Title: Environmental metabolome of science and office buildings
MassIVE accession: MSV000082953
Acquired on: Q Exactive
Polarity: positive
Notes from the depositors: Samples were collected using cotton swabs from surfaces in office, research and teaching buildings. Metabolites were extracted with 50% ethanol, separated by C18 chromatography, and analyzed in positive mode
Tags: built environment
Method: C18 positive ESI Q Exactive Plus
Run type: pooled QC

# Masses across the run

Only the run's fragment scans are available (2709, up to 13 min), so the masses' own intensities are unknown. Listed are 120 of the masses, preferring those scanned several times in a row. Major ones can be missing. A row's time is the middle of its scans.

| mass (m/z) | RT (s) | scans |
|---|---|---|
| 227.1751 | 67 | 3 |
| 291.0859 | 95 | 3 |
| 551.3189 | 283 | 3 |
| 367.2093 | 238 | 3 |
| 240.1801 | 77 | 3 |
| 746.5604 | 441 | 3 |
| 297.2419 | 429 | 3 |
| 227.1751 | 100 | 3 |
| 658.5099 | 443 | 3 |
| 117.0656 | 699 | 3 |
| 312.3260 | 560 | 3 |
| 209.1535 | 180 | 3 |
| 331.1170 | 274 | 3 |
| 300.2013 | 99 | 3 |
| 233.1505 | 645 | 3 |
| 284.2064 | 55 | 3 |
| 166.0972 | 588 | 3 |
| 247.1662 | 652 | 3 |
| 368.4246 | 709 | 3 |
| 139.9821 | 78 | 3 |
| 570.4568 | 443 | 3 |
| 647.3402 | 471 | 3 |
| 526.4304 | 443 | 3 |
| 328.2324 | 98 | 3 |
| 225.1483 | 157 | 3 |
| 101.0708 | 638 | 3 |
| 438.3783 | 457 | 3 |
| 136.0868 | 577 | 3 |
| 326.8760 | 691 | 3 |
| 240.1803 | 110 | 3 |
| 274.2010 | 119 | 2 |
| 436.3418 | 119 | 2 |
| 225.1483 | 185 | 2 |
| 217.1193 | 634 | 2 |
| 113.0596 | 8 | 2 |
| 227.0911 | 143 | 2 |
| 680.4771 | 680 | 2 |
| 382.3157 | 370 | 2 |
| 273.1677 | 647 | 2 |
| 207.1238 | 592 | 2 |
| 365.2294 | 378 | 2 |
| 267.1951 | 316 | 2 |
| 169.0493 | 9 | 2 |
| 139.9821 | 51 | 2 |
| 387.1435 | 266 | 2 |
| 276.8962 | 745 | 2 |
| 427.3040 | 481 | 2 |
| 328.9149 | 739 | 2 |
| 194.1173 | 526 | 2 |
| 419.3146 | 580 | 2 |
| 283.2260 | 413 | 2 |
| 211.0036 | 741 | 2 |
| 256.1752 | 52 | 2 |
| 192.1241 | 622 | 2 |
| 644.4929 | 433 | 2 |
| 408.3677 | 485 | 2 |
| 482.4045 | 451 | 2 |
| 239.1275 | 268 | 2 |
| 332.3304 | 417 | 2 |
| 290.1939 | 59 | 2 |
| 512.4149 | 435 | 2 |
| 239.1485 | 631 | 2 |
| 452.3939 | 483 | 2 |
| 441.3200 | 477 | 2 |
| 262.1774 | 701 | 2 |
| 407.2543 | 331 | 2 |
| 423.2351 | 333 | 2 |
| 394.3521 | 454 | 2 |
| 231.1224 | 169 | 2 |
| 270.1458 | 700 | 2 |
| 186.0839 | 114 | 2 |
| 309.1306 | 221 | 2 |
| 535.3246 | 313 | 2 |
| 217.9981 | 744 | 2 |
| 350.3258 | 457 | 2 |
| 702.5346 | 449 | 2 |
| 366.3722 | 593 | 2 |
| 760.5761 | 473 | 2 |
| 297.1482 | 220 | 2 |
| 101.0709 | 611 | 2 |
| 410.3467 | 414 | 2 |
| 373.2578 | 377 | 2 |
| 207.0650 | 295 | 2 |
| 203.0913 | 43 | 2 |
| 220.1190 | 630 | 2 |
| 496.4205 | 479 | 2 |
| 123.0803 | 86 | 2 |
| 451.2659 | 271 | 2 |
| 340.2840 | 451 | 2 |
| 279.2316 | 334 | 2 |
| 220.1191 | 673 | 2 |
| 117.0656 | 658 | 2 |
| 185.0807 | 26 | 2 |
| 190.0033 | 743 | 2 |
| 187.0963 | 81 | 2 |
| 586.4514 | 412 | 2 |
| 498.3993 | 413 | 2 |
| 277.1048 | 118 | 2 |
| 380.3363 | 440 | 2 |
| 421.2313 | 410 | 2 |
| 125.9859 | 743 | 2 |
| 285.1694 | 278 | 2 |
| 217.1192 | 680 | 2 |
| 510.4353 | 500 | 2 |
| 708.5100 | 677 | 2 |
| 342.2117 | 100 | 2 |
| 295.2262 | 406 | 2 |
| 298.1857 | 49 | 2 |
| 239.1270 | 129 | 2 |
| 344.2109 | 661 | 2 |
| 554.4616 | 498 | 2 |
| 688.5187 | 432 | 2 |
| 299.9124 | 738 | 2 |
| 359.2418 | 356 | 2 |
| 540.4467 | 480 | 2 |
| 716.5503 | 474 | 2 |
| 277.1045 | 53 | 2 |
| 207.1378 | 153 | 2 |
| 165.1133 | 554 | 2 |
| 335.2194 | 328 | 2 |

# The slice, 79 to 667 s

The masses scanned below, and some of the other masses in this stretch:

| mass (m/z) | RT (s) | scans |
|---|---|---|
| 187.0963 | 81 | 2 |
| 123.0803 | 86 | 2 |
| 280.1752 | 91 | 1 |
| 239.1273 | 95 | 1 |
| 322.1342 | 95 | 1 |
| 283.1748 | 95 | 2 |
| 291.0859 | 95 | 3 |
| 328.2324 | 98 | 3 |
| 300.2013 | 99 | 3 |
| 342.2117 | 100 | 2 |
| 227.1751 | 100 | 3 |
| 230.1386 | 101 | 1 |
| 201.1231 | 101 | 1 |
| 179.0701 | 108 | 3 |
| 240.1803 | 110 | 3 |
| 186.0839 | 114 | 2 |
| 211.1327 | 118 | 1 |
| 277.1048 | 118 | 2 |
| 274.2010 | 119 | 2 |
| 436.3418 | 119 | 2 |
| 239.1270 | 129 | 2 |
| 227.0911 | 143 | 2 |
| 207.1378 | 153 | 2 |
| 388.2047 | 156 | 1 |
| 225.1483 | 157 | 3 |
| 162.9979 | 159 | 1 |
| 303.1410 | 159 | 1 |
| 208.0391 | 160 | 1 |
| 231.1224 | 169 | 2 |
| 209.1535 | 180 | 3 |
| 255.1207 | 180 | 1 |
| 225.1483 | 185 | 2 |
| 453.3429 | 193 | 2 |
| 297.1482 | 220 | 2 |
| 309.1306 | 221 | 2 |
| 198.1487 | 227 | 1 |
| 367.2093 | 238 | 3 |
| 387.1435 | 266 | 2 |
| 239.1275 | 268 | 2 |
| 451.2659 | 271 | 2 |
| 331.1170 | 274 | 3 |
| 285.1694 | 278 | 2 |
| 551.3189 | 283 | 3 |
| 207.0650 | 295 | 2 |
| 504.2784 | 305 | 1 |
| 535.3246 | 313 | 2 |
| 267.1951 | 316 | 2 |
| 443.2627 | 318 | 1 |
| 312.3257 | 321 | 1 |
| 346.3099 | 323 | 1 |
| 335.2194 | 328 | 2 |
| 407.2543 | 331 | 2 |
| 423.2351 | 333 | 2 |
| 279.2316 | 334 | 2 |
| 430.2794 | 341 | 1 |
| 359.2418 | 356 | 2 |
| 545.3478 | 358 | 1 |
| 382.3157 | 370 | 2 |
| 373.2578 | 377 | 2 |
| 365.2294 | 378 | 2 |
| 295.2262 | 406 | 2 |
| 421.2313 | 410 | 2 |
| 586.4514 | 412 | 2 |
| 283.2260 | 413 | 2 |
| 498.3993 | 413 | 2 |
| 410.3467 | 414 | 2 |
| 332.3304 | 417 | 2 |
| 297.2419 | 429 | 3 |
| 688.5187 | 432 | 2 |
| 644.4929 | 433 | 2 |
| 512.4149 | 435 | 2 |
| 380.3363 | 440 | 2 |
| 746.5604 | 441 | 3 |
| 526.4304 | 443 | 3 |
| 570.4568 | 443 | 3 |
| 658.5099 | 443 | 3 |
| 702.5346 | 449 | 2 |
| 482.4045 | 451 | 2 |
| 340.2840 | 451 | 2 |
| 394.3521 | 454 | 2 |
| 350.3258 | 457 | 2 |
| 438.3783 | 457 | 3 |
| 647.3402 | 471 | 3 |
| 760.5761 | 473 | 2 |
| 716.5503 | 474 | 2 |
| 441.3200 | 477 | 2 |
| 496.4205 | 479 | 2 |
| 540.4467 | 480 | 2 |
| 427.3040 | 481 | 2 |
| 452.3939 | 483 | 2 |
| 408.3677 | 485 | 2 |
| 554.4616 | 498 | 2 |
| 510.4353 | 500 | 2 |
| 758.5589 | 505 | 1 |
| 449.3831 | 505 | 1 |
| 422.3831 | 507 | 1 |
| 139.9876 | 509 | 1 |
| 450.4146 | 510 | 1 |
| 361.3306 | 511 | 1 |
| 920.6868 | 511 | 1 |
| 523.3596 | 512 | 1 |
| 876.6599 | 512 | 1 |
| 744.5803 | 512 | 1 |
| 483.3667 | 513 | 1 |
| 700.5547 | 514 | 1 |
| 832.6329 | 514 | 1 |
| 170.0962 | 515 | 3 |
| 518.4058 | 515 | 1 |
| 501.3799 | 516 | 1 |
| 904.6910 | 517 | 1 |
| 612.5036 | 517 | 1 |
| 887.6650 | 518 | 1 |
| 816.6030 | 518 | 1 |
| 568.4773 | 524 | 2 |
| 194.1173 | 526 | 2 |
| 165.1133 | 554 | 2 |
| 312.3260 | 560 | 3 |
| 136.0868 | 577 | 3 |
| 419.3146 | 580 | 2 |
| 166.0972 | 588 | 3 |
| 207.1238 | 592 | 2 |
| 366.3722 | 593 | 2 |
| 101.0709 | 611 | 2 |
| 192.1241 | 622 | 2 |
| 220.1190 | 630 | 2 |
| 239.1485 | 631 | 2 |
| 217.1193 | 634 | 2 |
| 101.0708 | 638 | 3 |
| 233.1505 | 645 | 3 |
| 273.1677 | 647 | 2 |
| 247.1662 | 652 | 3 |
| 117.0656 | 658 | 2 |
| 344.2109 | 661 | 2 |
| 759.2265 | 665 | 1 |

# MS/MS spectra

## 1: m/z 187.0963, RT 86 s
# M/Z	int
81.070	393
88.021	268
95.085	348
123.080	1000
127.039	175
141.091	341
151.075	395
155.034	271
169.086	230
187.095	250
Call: The ion is C9H15O4+.
Peaks: m/z 187.095 C9H15O4+ (precursor) | m/z 169.086 C9H13O3+ | m/z 151.075 C9H11O2+ | m/z 141.091 C8H13O2+ | m/z 127.039 C6H7O3+ | m/z 123.080 C8H11O+ | m/z 95.085 C7H11+ | m/z 81.070 C6H9+

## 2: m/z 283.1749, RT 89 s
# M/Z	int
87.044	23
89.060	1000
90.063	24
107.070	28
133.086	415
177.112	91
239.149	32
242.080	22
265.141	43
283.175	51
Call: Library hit: Hexaethylene glycol; C12H26O7; [M+H]+; OCCOCCOCCOCCOCCOCCO. (Organic oxygen compounds / Organooxygen compounds).
Peaks: m/z 283.175 C12H27O7+ (precursor) | m/z 239.149 C10H23O6+ | m/z 177.112 C8H17O4+ | m/z 133.086 C6H13O3+ | m/z 89.060 C4H9O2+ | m/z 87.044 C4H7O2+

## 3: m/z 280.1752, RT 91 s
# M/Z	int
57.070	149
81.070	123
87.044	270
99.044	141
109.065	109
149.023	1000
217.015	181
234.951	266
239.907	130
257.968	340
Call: Tentative composition C12H26NO6+.

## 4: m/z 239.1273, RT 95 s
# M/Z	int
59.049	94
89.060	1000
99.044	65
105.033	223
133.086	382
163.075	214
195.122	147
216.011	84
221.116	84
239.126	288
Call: Likely formula C13H18O4 ([M+H]+, ion C13H19O4+).
Peaks: m/z 239.126 C13H19O4+ (precursor) | m/z 163.075 C10H11O2+ | m/z 133.086 C6H13O3+ | m/z 105.033 C7H5O+ | m/z 99.044 C5H7O2+ | m/z 89.060 C4H9O2+ | m/z 59.049 C3H7O+

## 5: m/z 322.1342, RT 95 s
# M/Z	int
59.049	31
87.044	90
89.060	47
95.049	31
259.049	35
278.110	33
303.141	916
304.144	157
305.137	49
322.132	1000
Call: Fragments with one fitting formula: 89.060 C4H9O2+, 87.044 C4H7O2+.

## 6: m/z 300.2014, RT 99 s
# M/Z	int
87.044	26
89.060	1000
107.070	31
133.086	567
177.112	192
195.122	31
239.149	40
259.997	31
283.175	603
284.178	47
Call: Appears at about the same time as scan 2, and the two masses fit one molecule, C12H26O7, as [M+H]+ there and [M+NH4]+ here. [M+NH4]+ of C12H26O7: Hexaethylene glycol, OCCOCCOCCOCCOCCOCCO. Class: Organooxygen compounds.
Ranked candidates for C12H26O7 [M+NH4]+: Hexaethylene glycol, OCCOCCOCCOCCOCCOCCO: 0.94 | other: 0.06
Peaks: m/z 283.175 C12H27O7+ | m/z 239.149 C10H23O6+ | m/z 133.086 C6H13O3+ | m/z 89.060 C4H9O2+

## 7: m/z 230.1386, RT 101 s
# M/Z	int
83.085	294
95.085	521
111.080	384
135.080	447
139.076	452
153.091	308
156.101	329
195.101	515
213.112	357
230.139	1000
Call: The ion is C11H20NO4+.
Peaks: m/z 230.139 C11H20NO4+ (precursor) | m/z 213.112 C11H17O4+ | m/z 195.101 C11H15O3+ | m/z 156.101 C8H14NO2+ | m/z 153.091 C9H13O2+ | m/z 139.076 C8H11O2+ | m/z 135.080 C9H11O+ | m/z 111.080 C7H11O+ | m/z 95.085 C7H11+ | m/z 83.085 C6H11+

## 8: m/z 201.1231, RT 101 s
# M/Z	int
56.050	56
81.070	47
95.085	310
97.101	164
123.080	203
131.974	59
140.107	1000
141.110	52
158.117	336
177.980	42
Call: The ion is C9H17N2O3+.
Peaks: m/z 158.117 C8H16NO2+ | m/z 140.107 C8H14NO+ | m/z 123.080 C8H11O+ | m/z 97.101 C7H13+ | m/z 95.085 C7H11+ | m/z 81.070 C6H9+ | m/z 56.050 C3H6N+

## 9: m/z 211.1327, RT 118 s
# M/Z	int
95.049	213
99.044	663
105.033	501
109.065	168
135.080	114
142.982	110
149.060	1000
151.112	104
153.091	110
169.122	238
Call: The ion is C12H19O3+.
Peaks: m/z 169.122 C10H17O2+ | m/z 153.091 C9H13O2+ | m/z 151.112 C10H15O+ | m/z 149.060 C9H9O2+ | m/z 135.080 C9H11O+ | m/z 109.065 C7H9O+ | m/z 105.033 C7H5O+ | m/z 99.044 C5H7O2+ | m/z 95.049 C6H7O+

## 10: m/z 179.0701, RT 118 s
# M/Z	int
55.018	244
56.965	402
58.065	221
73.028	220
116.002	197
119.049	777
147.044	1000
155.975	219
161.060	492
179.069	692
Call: Likely formula C10H10O3 ([M+H]+, ion C10H11O3+).
Ranked candidates for C10H10O3 [M+H]+: Coniferyl aldehyde, COc1cc(C=CC=O)ccc1O: 0.22 | 3-(3-hydroxy-4-methoxyphenyl)prop-2-enal, COc1ccc(C=CC=O)cc1O: 0.06 | Methyl 4-hydroxycinnamate, COC(=O)C=Cc1ccc(O)cc1: 0.03 | other: 0.69
Peaks: m/z 179.069 C10H11O3+ (precursor) | m/z 161.060 C10H9O2+ | m/z 147.044 C9H7O2+ | m/z 119.049 C8H7O+ | m/z 73.028 C3H5O2+ | m/z 55.018 C3H3O+

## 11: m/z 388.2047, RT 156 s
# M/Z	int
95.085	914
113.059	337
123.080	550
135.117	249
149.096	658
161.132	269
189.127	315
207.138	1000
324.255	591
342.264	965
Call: Fragments with one fitting formula: 161.132 C12H17+, 149.096 C10H13O+, 135.117 C10H15+, 123.080 C8H11O+, 113.059 C6H9O2+, 95.085 C7H11+.

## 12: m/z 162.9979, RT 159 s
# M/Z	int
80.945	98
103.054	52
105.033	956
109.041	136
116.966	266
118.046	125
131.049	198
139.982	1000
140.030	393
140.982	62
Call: Likely inorganic or metal-containing ion. This scan alone may not settle the call.

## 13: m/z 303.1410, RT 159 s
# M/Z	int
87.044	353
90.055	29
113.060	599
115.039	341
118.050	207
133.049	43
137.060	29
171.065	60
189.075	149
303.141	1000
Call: Likely formula C12H24O7 ([M+Na]+, ion C12H24NaO7+). This ion alone may not settle the call.
Peaks: m/z 303.141 C12H24NaO7+ (precursor) | m/z 189.075 C8H13O5+ | m/z 137.060 C8H9O2+ | m/z 133.049 C5H9O4+ | m/z 115.039 C5H7O3+ | m/z 113.060 C6H9O2+ | m/z 87.044 C4H7O2+

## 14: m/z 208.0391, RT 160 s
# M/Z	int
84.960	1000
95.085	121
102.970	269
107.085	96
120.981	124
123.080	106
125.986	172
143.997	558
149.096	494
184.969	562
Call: Unassigned.

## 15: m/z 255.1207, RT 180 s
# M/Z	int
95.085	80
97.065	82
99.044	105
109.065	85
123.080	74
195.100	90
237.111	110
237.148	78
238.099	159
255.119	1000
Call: Tentative composition C11H20NaO5+. This ion alone may not settle the call.
Peaks: m/z 255.119 C11H20NaO5+ (precursor) | m/z 195.100 C11H15O3+ | m/z 123.080 C8H11O+ | m/z 109.065 C7H9O+ | m/z 99.044 C5H7O2+ | m/z 97.065 C6H9O+ | m/z 95.085 C7H11+

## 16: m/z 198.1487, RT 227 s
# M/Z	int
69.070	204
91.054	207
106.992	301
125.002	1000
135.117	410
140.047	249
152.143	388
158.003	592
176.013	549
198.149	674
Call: Tentative composition C11H20NO2+.

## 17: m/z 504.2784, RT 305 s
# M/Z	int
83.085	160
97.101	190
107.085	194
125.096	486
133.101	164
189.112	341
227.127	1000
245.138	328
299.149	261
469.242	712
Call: Likely formula C24H38O10 ([M+NH4]+, ion C24H42NO10+). This scan alone may not settle the call.
Peaks: m/z 469.242 C24H37O9+ | m/z 299.149 C15H23O6+ | m/z 245.138 C12H21O5+ | m/z 227.127 C12H19O4+ | m/z 189.112 C9H17O4+ | m/z 133.101 C10H13+ | m/z 125.096 C8H13O+ | m/z 107.085 C8H11+ | m/z 97.101 C7H13+ | m/z 83.085 C6H11+

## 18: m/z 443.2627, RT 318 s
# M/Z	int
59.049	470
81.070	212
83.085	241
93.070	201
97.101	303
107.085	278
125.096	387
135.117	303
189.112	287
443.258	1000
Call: Fragments with one fitting formula: 135.117 C10H15+, 125.096 C8H13O+, 107.085 C8H11+, 97.101 C7H13+, 93.070 C7H9+, 83.085 C6H11+, 81.070 C6H9+, 59.049 C3H7O+.

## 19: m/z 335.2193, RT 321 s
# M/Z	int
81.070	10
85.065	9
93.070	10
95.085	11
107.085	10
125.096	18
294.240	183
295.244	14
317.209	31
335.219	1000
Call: Tentative composition C18H32NaO4+. This ion alone may not settle the call.

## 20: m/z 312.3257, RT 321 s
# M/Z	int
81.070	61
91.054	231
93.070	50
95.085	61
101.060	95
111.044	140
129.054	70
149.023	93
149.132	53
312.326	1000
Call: Tentative composition C20H42NO+. This scan alone may not settle the call.

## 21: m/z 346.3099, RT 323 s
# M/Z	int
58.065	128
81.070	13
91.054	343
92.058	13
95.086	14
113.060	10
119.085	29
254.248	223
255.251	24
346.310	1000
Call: Likely CC(=O)CCCCCCCCCCCC[N+](C)(C)Cc1ccccc1 or a close isomer (C23H40NO, [M]+). Class: Benzene and substituted derivatives.
Peaks: m/z 346.310 C23H40NO+ (precursor) | m/z 254.248 C16H32NO+ | m/z 119.085 C9H11+ | m/z 91.054 C7H7+ | m/z 58.065 C3H8N+

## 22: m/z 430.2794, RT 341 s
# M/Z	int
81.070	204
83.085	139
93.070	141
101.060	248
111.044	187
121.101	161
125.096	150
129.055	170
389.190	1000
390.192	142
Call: The ion is C22H40NO7+. Class: Carboxylic acids and derivatives.
Peaks: m/z 129.055 C6H9O3+ | m/z 125.096 C8H13O+ | m/z 121.101 C9H13+ | m/z 111.044 C6H7O2+ | m/z 101.060 C5H9O2+ | m/z 93.070 C7H9+ | m/z 83.085 C6H11+ | m/z 81.070 C6H9+

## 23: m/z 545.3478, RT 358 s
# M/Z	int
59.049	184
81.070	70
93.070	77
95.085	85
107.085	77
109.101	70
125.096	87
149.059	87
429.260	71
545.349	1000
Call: Fragments with one fitting formula: 125.096 C8H13O+, 109.101 C8H13+, 107.085 C8H11+, 95.085 C7H11+, 93.070 C7H9+, 81.070 C6H9+, 59.049 C3H7O+. Formula candidates: C32H49O7+ 0.34.

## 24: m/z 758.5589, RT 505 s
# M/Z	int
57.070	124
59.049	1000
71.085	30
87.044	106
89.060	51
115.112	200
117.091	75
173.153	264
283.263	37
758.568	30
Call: Fragments with one fitting formula: 173.153 C10H21O2+, 117.091 C6H13O2+, 115.112 C7H15O+, 89.060 C4H9O2+, 87.044 C4H7O2+, 59.049 C3H7O+, 57.070 C4H9+.

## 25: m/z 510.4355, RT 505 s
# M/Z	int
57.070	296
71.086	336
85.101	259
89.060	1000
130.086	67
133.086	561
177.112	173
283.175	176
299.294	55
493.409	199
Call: Tentatively CCCCCCCCCCCCCCCOCCOCCOCCOCCOCCOCCO or a related isomer (C27H56O7, [M+NH4]+). Class: Organooxygen compounds.
Peaks: m/z 493.409 C27H57O7+ | m/z 283.175 C12H27O7+ | m/z 85.101 C6H13+ | m/z 71.086 C5H11+ | m/z 57.070 C4H9+

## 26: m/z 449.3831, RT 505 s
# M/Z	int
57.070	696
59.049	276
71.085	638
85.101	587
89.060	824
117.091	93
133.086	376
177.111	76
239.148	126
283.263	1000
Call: The ion is C25H53O6+. Class: Organooxygen compounds.
Peaks: m/z 239.148 C10H23O6+ | m/z 117.091 C6H13O2+ | m/z 85.101 C6H13+ | m/z 71.085 C5H11+ | m/z 59.049 C3H7O+ | m/z 57.070 C4H9+

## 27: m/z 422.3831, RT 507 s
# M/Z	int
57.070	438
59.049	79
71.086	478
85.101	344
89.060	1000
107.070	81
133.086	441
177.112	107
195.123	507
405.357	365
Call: Tentatively 2-[2-[2-(2-pentadecoxyethoxy)ethoxy]ethoxy]ethanol, CCCCCCCCCCCCCCCOCCOCCOCCOCCO or a related isomer (C23H48O5, [M+NH4]+). Class: Organooxygen compounds.
Peaks: m/z 405.357 C23H49O5+ | m/z 195.123 C8H19O5+ | m/z 107.070 C4H11O3+ | m/z 85.101 C6H13+ | m/z 71.086 C5H11+ | m/z 59.049 C3H7O+ | m/z 57.070 C4H9+

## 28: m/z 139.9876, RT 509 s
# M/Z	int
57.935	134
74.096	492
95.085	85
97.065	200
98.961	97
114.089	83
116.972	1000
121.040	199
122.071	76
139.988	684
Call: Likely inorganic or metal-containing ion. This scan alone may not settle the call.

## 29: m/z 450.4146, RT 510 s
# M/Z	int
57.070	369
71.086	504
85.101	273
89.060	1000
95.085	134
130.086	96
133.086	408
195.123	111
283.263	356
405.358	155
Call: Tentatively 2-[2-[2-(2-heptadecoxyethoxy)ethoxy]ethoxy]ethanol, CCCCCCCCCCCCCCCCCOCCOCCOCCOCCO or a related isomer (C25H52O5, [M+NH4]+).
Peaks: m/z 405.358 C23H49O5+ | m/z 195.123 C8H19O5+ | m/z 95.085 C7H11+ | m/z 85.101 C6H13+ | m/z 71.086 C5H11+ | m/z 57.070 C4H9+

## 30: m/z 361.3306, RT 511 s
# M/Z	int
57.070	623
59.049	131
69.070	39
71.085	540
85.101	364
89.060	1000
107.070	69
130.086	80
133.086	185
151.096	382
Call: Tentatively 2-[2-(2-pentadecoxyethoxy)ethoxy]ethanol, CCCCCCCCCCCCCCCOCCOCCOCCO or a related isomer (C21H44O4, [M+H]+). Class: Organooxygen compounds.
Peaks: m/z 151.096 C6H15O4+ | m/z 107.070 C4H11O3+ | m/z 85.101 C6H13+ | m/z 71.085 C5H11+ | m/z 59.049 C3H7O+ | m/z 57.070 C4H9+

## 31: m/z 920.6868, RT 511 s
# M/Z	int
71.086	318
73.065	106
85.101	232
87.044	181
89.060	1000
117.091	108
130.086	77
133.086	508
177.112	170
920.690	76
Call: Tentatively CCCCCCCCCCCCCCCCOCCOCCOCCOCCOCCOCCOCCOCCOCCOCCOCCOCCOCCOCCOCCO or a related isomer (C46H94O16, [M+NH4]+). Class: Organooxygen compounds.
Ranked candidates for C46H94O16 [M+NH4]+: CCCCCCCCCCCCCCCCOCCOCCOCCOCCOCCOCCOCCOCCOCCOCCOCCOCCOCCOCCOCCO: 0.37 | other: 0.63
Peaks: m/z 920.690 C46H98NO16+ (precursor) | m/z 177.112 C8H17O4+ | m/z 133.086 C6H13O3+ | m/z 117.091 C6H13O2+ | m/z 89.060 C4H9O2+ | m/z 87.044 C4H7O2+ | m/z 85.101 C6H13+ | m/z 73.065 C4H9O+ | m/z 71.086 C5H11+

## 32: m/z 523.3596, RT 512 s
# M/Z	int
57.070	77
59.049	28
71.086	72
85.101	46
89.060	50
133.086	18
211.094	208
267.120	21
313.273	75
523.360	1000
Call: Tentative composition C28H52NaO7+.
Peaks: m/z 523.360 C28H52NaO7+ (precursor) | m/z 313.273 C19H37O3+ | m/z 267.120 C12H20NaO5+ | m/z 211.094 C9H16NaO4+ | m/z 85.101 C6H13+ | m/z 71.086 C5H11+ | m/z 59.049 C3H7O+ | m/z 57.070 C4H9+

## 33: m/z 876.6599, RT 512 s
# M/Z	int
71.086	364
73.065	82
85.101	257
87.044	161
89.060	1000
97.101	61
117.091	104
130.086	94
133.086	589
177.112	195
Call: Tentatively CCCCCCCCCCCCCCCCOCCOCCOCCOCCOCCOCCOCCOCCOCCOCCOCCOCCOCCOCCO or a related isomer (C44H90O15, [M+NH4]+). Class: Organooxygen compounds.
Ranked candidates for C44H90O15 [M+NH4]+: CCCCCCCCCCCCCCCCOCCOCCOCCOCCOCCOCCOCCOCCOCCOCCOCCOCCOCCOCCO: 0.43 | other: 0.57
Peaks: m/z 177.112 C8H17O4+ | m/z 133.086 C6H13O3+ | m/z 117.091 C6H13O2+ | m/z 97.101 C7H13+ | m/z 89.060 C4H9O2+ | m/z 87.044 C4H7O2+ | m/z 85.101 C6H13+ | m/z 73.065 C4H9O+ | m/z 71.086 C5H11+

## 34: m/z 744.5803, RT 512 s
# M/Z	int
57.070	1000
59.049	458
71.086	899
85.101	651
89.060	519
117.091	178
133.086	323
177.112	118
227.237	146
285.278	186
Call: Likely formula C38H78O12 ([M+NH4]+, ion C38H82NO12+). Class: Organooxygen compounds.
Ranked candidates for C38H78O12 [M+NH4]+: CCCCCCCCCCCCOCC(C)OCC(C)OCC(C)OCC(C)OCCOCCOCCOCCOCCOCCOCCO (in silico): 0.15 | other: 0.85
Peaks: m/z 285.278 C18H37O2+ | m/z 227.237 C15H31O+ | m/z 177.112 C8H17O4+ | m/z 133.086 C6H13O3+ | m/z 117.091 C6H13O2+ | m/z 89.060 C4H9O2+ | m/z 85.101 C6H13+ | m/z 71.086 C5H11+ | m/z 59.049 C3H7O+ | m/z 57.070 C4H9+

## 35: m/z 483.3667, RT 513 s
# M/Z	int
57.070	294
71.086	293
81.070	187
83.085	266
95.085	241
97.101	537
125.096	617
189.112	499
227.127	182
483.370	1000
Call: Tentative composition C28H51O6+. Possibly formed in the source.
Peaks: m/z 483.370 C28H51O6+ (precursor) | m/z 227.127 C12H19O4+ | m/z 189.112 C9H17O4+ | m/z 125.096 C8H13O+ | m/z 97.101 C7H13+ | m/z 95.085 C7H11+ | m/z 83.085 C6H11+ | m/z 81.070 C6H9+ | m/z 71.086 C5H11+ | m/z 57.070 C4H9+

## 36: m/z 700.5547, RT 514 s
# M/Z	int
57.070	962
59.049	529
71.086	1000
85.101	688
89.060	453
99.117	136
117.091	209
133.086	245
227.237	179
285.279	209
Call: Likely formula C36H74O11 ([M+NH4]+, ion C36H78NO11+). Class: Organooxygen compounds.
Peaks: m/z 285.279 C18H37O2+ | m/z 227.237 C15H31O+ | m/z 133.086 C6H13O3+ | m/z 117.091 C6H13O2+ | m/z 99.117 C7H15+ | m/z 89.060 C4H9O2+ | m/z 85.101 C6H13+ | m/z 71.086 C5H11+ | m/z 59.049 C3H7O+ | m/z 57.070 C4H9+

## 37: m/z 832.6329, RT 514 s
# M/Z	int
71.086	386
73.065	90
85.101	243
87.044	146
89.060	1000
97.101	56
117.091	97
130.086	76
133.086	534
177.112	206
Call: Tentatively CCCCCCCCCCCCCCCCOCCOCCOCCOCCOCCOCCOCCOCCOCCOCCOCCOCCOCCO or a related isomer (C42H86O14, [M+NH4]+). Class: Organooxygen compounds.
Peaks: m/z 177.112 C8H17O4+ | m/z 133.086 C6H13O3+ | m/z 117.091 C6H13O2+ | m/z 97.101 C7H13+ | m/z 89.060 C4H9O2+ | m/z 87.044 C4H7O2+ | m/z 85.101 C6H13+ | m/z 73.065 C4H9O+ | m/z 71.086 C5H11+

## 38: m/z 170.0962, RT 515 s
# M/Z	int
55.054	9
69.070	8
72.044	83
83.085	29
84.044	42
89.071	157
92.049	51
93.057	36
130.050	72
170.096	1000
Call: The ion is C12H12N+.

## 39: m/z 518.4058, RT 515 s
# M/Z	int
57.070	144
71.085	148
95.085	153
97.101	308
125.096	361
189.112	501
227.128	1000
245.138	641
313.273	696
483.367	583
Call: Tentative composition C28H56NO7+.
Peaks: m/z 483.367 C28H51O6+ | m/z 313.273 C19H37O3+ | m/z 245.138 C12H21O5+ | m/z 227.128 C12H19O4+ | m/z 189.112 C9H17O4+ | m/z 125.096 C8H13O+ | m/z 97.101 C7H13+ | m/z 95.085 C7H11+ | m/z 71.085 C5H11+ | m/z 57.070 C4H9+

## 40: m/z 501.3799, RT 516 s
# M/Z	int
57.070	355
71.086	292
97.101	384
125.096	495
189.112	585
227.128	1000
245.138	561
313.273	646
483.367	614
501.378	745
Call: Tentative composition C28H53O7+.
Peaks: m/z 501.378 C28H53O7+ (precursor) | m/z 483.367 C28H51O6+ | m/z 313.273 C19H37O3+ | m/z 245.138 C12H21O5+ | m/z 227.128 C12H19O4+ | m/z 189.112 C9H17O4+ | m/z 125.096 C8H13O+ | m/z 97.101 C7H13+ | m/z 71.086 C5H11+ | m/z 57.070 C4H9+

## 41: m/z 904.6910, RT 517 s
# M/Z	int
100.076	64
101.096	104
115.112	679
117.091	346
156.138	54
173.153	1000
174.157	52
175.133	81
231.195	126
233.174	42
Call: Tentative composition C46H98NO15+. Class: Organooxygen compounds.
Ranked candidates for C46H94O15 [M+NH4]+: CCCCOCC(C)OCC(C)OCC(C)OCC(C)OCC(C)OCC(C)OCC(C)OCC(C)OCC(C)OCC(C)OCC(C)OCC(C)OCC(C)OCC(C)O: 0.43 | CCCCOC(C)COC(C)COC(C)COC(C)COC(C)COC(C)COC(C)COC(C)COC(C)COC(C)COC(C)COC(C)COC(C)COC(C)CO: 0.09 | other: 0.48
Peaks: m/z 233.174 C12H25O4+ | m/z 231.195 C13H27O3+ | m/z 175.133 C9H19O3+ | m/z 173.153 C10H21O2+ | m/z 156.138 C9H18NO+ | m/z 117.091 C6H13O2+ | m/z 115.112 C7H15O+ | m/z 101.096 C6H13O+

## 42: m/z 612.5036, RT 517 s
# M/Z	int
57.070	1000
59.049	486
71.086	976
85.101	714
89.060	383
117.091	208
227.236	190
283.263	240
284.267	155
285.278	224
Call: Tentatively CCCCCCCCCCCCOCC(C)OCC(C)OCC(C)OCC(C)OCCOCCOCCOCCO or a related isomer (C32H66O9, [M+NH4]+). Class: Organooxygen compounds.
Peaks: m/z 285.278 C18H37O2+ | m/z 283.263 C18H35O2+ | m/z 227.236 C15H31O+ | m/z 117.091 C6H13O2+ | m/z 85.101 C6H13+ | m/z 71.086 C5H11+ | m/z 59.049 C3H7O+ | m/z 57.070 C4H9+

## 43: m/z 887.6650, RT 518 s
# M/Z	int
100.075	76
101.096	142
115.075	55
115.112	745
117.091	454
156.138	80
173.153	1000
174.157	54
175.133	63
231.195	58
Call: Tentative composition C46H95O15+. This ion alone may not settle the call.
Peaks: m/z 231.195 C13H27O3+ | m/z 175.133 C9H19O3+ | m/z 173.153 C10H21O2+ | m/z 117.091 C6H13O2+ | m/z 115.112 C7H15O+ | m/z 115.075 C6H11O2+ | m/z 101.096 C6H13O+

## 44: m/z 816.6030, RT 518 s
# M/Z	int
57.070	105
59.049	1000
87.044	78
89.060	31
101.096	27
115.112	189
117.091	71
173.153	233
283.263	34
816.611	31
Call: Tentative composition C41H86NO14+. This spectrum alone may not be enough to confirm it.
Peaks: m/z 816.611 C41H86NO14+ (precursor) | m/z 173.153 C10H21O2+ | m/z 117.091 C6H13O2+ | m/z 115.112 C7H15O+ | m/z 87.044 C4H7O2+ | m/z 59.049 C3H7O+ | m/z 57.070 C4H9+

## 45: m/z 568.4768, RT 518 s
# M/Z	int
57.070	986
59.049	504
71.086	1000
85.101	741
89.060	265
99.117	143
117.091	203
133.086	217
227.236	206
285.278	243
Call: Tentatively CCCCCCCCCCCCOCC(C)OCC(C)OCC(C)OCC(C)OCCOCCOCCO or a related isomer (C30H62O8, [M+NH4]+). Class: Organooxygen compounds.
Ranked candidates for C30H62O8 [M+NH4]+: CCCCCCCCCCCCOCC(C)OCC(C)OCC(C)OCC(C)OCCOCCOCCO: 0.22 | CCCCCCCCCCCCCOCC(C)OCC(C)OCC(C)OCCOCCOCCOCCO: 0.14 | other: 0.64
Peaks: m/z 285.278 C18H37O2+ | m/z 227.236 C15H31O+ | m/z 117.091 C6H13O2+ | m/z 99.117 C7H15+ | m/z 85.101 C6H13+ | m/z 71.086 C5H11+ | m/z 59.049 C3H7O+ | m/z 57.070 C4H9+

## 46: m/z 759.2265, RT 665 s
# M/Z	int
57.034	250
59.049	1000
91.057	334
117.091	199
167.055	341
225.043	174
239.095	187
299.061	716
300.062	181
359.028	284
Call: Fragments with one fitting formula: 117.091 C6H13O2+, 59.049 C3H7O+, 57.034 C3H5O+.

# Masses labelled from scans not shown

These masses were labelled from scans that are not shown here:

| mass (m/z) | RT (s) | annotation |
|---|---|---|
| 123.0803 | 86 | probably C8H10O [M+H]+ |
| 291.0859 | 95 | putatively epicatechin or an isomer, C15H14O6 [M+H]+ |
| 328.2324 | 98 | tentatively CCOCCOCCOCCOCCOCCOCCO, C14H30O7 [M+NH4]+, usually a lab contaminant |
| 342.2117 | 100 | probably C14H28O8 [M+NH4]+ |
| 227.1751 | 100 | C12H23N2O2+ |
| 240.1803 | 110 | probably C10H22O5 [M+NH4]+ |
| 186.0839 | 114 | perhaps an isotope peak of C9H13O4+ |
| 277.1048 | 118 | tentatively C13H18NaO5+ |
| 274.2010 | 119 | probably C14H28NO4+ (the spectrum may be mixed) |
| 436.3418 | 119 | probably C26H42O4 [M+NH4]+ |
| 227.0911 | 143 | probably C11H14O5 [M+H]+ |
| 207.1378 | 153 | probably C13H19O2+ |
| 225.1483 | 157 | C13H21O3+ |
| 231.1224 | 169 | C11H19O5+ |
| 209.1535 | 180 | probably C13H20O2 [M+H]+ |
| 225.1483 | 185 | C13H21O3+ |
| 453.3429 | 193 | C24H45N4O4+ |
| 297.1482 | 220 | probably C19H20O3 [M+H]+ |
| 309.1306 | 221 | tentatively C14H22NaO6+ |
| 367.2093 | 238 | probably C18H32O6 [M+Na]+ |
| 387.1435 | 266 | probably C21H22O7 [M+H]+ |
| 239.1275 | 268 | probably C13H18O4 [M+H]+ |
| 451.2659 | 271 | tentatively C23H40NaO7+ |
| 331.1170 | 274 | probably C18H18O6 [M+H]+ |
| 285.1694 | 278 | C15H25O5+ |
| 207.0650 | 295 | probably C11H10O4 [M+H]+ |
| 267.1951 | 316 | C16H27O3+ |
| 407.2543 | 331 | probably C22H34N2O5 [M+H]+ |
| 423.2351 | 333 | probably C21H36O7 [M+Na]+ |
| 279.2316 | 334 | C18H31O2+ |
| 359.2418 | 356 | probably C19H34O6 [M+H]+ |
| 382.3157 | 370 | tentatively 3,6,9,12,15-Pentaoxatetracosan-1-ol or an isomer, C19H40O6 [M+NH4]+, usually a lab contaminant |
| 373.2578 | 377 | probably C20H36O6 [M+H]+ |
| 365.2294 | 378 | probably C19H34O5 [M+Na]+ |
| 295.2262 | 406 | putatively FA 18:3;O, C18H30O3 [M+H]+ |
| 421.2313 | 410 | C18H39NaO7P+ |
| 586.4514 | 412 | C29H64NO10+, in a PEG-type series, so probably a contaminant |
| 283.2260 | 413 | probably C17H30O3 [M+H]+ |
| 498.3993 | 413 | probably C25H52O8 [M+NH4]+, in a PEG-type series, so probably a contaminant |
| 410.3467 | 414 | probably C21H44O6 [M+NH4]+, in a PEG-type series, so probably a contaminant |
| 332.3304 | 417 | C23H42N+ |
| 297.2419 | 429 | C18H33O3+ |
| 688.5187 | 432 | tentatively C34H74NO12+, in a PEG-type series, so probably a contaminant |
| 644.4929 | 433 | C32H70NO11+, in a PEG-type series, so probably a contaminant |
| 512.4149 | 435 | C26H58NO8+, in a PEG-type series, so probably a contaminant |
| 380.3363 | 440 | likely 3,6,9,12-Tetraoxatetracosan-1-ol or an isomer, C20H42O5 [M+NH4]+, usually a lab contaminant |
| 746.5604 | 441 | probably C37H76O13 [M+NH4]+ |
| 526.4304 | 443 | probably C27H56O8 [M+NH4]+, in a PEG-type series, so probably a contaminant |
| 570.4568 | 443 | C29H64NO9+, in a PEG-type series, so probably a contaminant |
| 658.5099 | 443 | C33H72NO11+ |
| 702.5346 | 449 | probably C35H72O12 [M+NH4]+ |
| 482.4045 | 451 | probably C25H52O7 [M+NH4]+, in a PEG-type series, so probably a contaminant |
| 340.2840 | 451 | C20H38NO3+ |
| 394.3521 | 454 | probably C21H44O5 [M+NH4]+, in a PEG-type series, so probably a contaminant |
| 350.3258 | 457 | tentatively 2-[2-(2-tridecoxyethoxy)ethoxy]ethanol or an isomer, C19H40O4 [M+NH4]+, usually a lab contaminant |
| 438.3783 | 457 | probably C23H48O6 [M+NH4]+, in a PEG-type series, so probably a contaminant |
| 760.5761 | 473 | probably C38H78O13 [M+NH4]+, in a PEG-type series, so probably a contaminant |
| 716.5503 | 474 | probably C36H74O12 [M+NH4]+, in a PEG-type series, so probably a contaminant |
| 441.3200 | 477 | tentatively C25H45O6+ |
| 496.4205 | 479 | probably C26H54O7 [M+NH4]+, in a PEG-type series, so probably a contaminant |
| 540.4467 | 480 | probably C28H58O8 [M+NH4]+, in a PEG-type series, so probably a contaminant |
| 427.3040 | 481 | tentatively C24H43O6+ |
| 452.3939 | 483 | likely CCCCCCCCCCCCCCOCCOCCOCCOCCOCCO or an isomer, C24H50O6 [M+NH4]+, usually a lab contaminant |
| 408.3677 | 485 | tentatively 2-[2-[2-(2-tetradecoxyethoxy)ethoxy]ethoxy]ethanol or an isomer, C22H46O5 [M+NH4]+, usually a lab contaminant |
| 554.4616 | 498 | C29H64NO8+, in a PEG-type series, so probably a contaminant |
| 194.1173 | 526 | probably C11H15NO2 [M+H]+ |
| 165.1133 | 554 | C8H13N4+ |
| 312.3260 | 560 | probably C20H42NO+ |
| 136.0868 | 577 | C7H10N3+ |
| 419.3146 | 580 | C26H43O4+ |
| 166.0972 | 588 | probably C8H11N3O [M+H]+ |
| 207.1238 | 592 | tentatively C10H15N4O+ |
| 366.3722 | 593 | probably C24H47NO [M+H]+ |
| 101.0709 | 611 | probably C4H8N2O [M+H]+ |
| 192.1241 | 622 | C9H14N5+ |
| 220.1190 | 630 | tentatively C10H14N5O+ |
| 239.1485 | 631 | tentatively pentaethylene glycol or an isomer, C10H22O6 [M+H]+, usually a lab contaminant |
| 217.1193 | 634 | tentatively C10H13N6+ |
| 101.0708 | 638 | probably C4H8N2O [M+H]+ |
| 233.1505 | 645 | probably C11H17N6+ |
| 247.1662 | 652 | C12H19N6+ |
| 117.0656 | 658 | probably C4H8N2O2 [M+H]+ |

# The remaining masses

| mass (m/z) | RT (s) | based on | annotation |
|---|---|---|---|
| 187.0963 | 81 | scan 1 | C9H15O4+ |
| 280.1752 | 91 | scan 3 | tentatively C12H26NO6+ |
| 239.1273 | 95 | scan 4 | probably C13H18O4 [M+H]+ |
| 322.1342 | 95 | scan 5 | unlabelled |
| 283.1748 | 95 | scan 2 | putatively Hexaethylene glycol, C12H26O7 [M+H]+, usually a lab contaminant |
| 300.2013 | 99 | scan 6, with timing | probably [M+NH4]+ of the molecule that gives 283.1748 (putatively Hexaethylene glycol), usually a lab contaminant |
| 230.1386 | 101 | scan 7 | C11H20NO4+ |
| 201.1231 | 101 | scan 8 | C9H17N2O3+ |
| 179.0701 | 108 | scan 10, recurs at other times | probably C10H10O3 [M+H]+ (perhaps background, or a peak's tail) |
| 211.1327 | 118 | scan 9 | C12H19O3+ |
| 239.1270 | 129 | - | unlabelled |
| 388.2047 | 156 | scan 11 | unlabelled |
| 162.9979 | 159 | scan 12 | probably an inorganic or metal-containing ion |
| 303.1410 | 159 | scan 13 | probably C12H24O7 [M+Na]+ |
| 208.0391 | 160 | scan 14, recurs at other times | unlabelled (perhaps background, or a peak's tail) |
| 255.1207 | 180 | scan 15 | tentatively C11H20NaO5+ |
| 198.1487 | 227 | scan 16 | tentatively C11H20NO2+ |
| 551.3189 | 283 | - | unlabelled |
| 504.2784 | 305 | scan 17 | probably C24H38O10 [M+NH4]+ |
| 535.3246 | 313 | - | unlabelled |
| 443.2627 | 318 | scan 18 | unlabelled |
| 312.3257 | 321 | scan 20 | tentatively C20H42NO+ |
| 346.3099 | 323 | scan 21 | likely CC(=O)CCCCCCCCCCCC[N+](C)(C)Cc1ccccc1 or an isomer, C23H40NO [M]+, usually a lab contaminant |
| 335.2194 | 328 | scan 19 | tentatively C18H32NaO4+ |
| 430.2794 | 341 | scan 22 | C22H40NO7+ |
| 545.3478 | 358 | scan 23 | unlabelled |
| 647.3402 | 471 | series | likely a PEG-type polymer or detergent, one of a series with steps of C2H4O |
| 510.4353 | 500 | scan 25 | tentatively CCCCCCCCCCCCCCCOCCOCCOCCOCCOCCOCCO or an isomer, C27H56O7 [M+NH4]+, usually a lab contaminant |
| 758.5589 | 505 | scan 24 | unlabelled |
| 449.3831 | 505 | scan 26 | C25H53O6+ |
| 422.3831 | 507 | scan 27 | tentatively 2-[2-[2-(2-pentadecoxyethoxy)ethoxy]ethoxy]ethanol or an isomer, C23H48O5 [M+NH4]+, usually a lab contaminant |
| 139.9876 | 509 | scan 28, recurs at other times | probably an inorganic or metal-containing ion (perhaps background, or a peak's tail) |
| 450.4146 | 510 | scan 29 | tentatively 2-[2-[2-(2-heptadecoxyethoxy)ethoxy]ethoxy]ethanol or an isomer, C25H52O5 [M+NH4]+, usually a lab contaminant |
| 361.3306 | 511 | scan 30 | tentatively 2-[2-(2-pentadecoxyethoxy)ethoxy]ethanol or an isomer, C21H44O4 [M+H]+, usually a lab contaminant |
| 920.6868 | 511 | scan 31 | tentatively CCCCCCCCCCCCCCCCOCCOCCOCCOCCOCCOCCOCCOCCOCCOCCOCCOCCOCCOCCOCCO or an isomer, C46H94O16 [M+NH4]+, usually a lab contaminant |
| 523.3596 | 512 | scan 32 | tentatively C28H52NaO7+ |
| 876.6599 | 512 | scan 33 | tentatively CCCCCCCCCCCCCCCCOCCOCCOCCOCCOCCOCCOCCOCCOCCOCCOCCOCCOCCOCCO or an isomer, C44H90O15 [M+NH4]+, usually a lab contaminant |
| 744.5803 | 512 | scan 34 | probably C38H78O12 [M+NH4]+, in a PEG-type series, so probably a contaminant |
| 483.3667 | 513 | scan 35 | tentatively C28H51O6+ |
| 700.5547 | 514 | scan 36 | probably C36H74O11 [M+NH4]+, in a PEG-type series, so probably a contaminant |
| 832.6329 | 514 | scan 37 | tentatively CCCCCCCCCCCCCCCCOCCOCCOCCOCCOCCOCCOCCOCCOCCOCCOCCOCCOCCO or an isomer, C42H86O14 [M+NH4]+, usually a lab contaminant |
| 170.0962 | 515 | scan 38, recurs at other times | probably C12H12N+ (perhaps background, or a peak's tail) |
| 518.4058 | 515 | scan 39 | tentatively C28H56NO7+ |
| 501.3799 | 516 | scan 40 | tentatively C28H53O7+ |
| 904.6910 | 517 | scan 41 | tentatively C46H98NO15+ |
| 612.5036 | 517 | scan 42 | tentatively CCCCCCCCCCCCOCC(C)OCC(C)OCC(C)OCC(C)OCCOCCOCCOCCO or an isomer, C32H66O9 [M+NH4]+, usually a lab contaminant |
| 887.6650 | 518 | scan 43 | tentatively C46H95O15+ |
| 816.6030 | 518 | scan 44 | tentatively C41H86NO14+ |
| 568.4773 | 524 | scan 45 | tentatively CCCCCCCCCCCCOCC(C)OCC(C)OCC(C)OCC(C)OCCOCCOCCO or an isomer, C30H62O8 [M+NH4]+, usually a lab contaminant |
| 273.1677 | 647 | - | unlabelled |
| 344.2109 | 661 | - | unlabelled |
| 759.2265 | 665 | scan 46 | unlabelled |

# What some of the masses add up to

- At 95 s, 2 masses probably come from one molecule, putatively Hexaethylene glycol (C12H26O7), usually a lab contaminant: 283.1748 [M+H]+ and 300.2013 [M+NH4]+.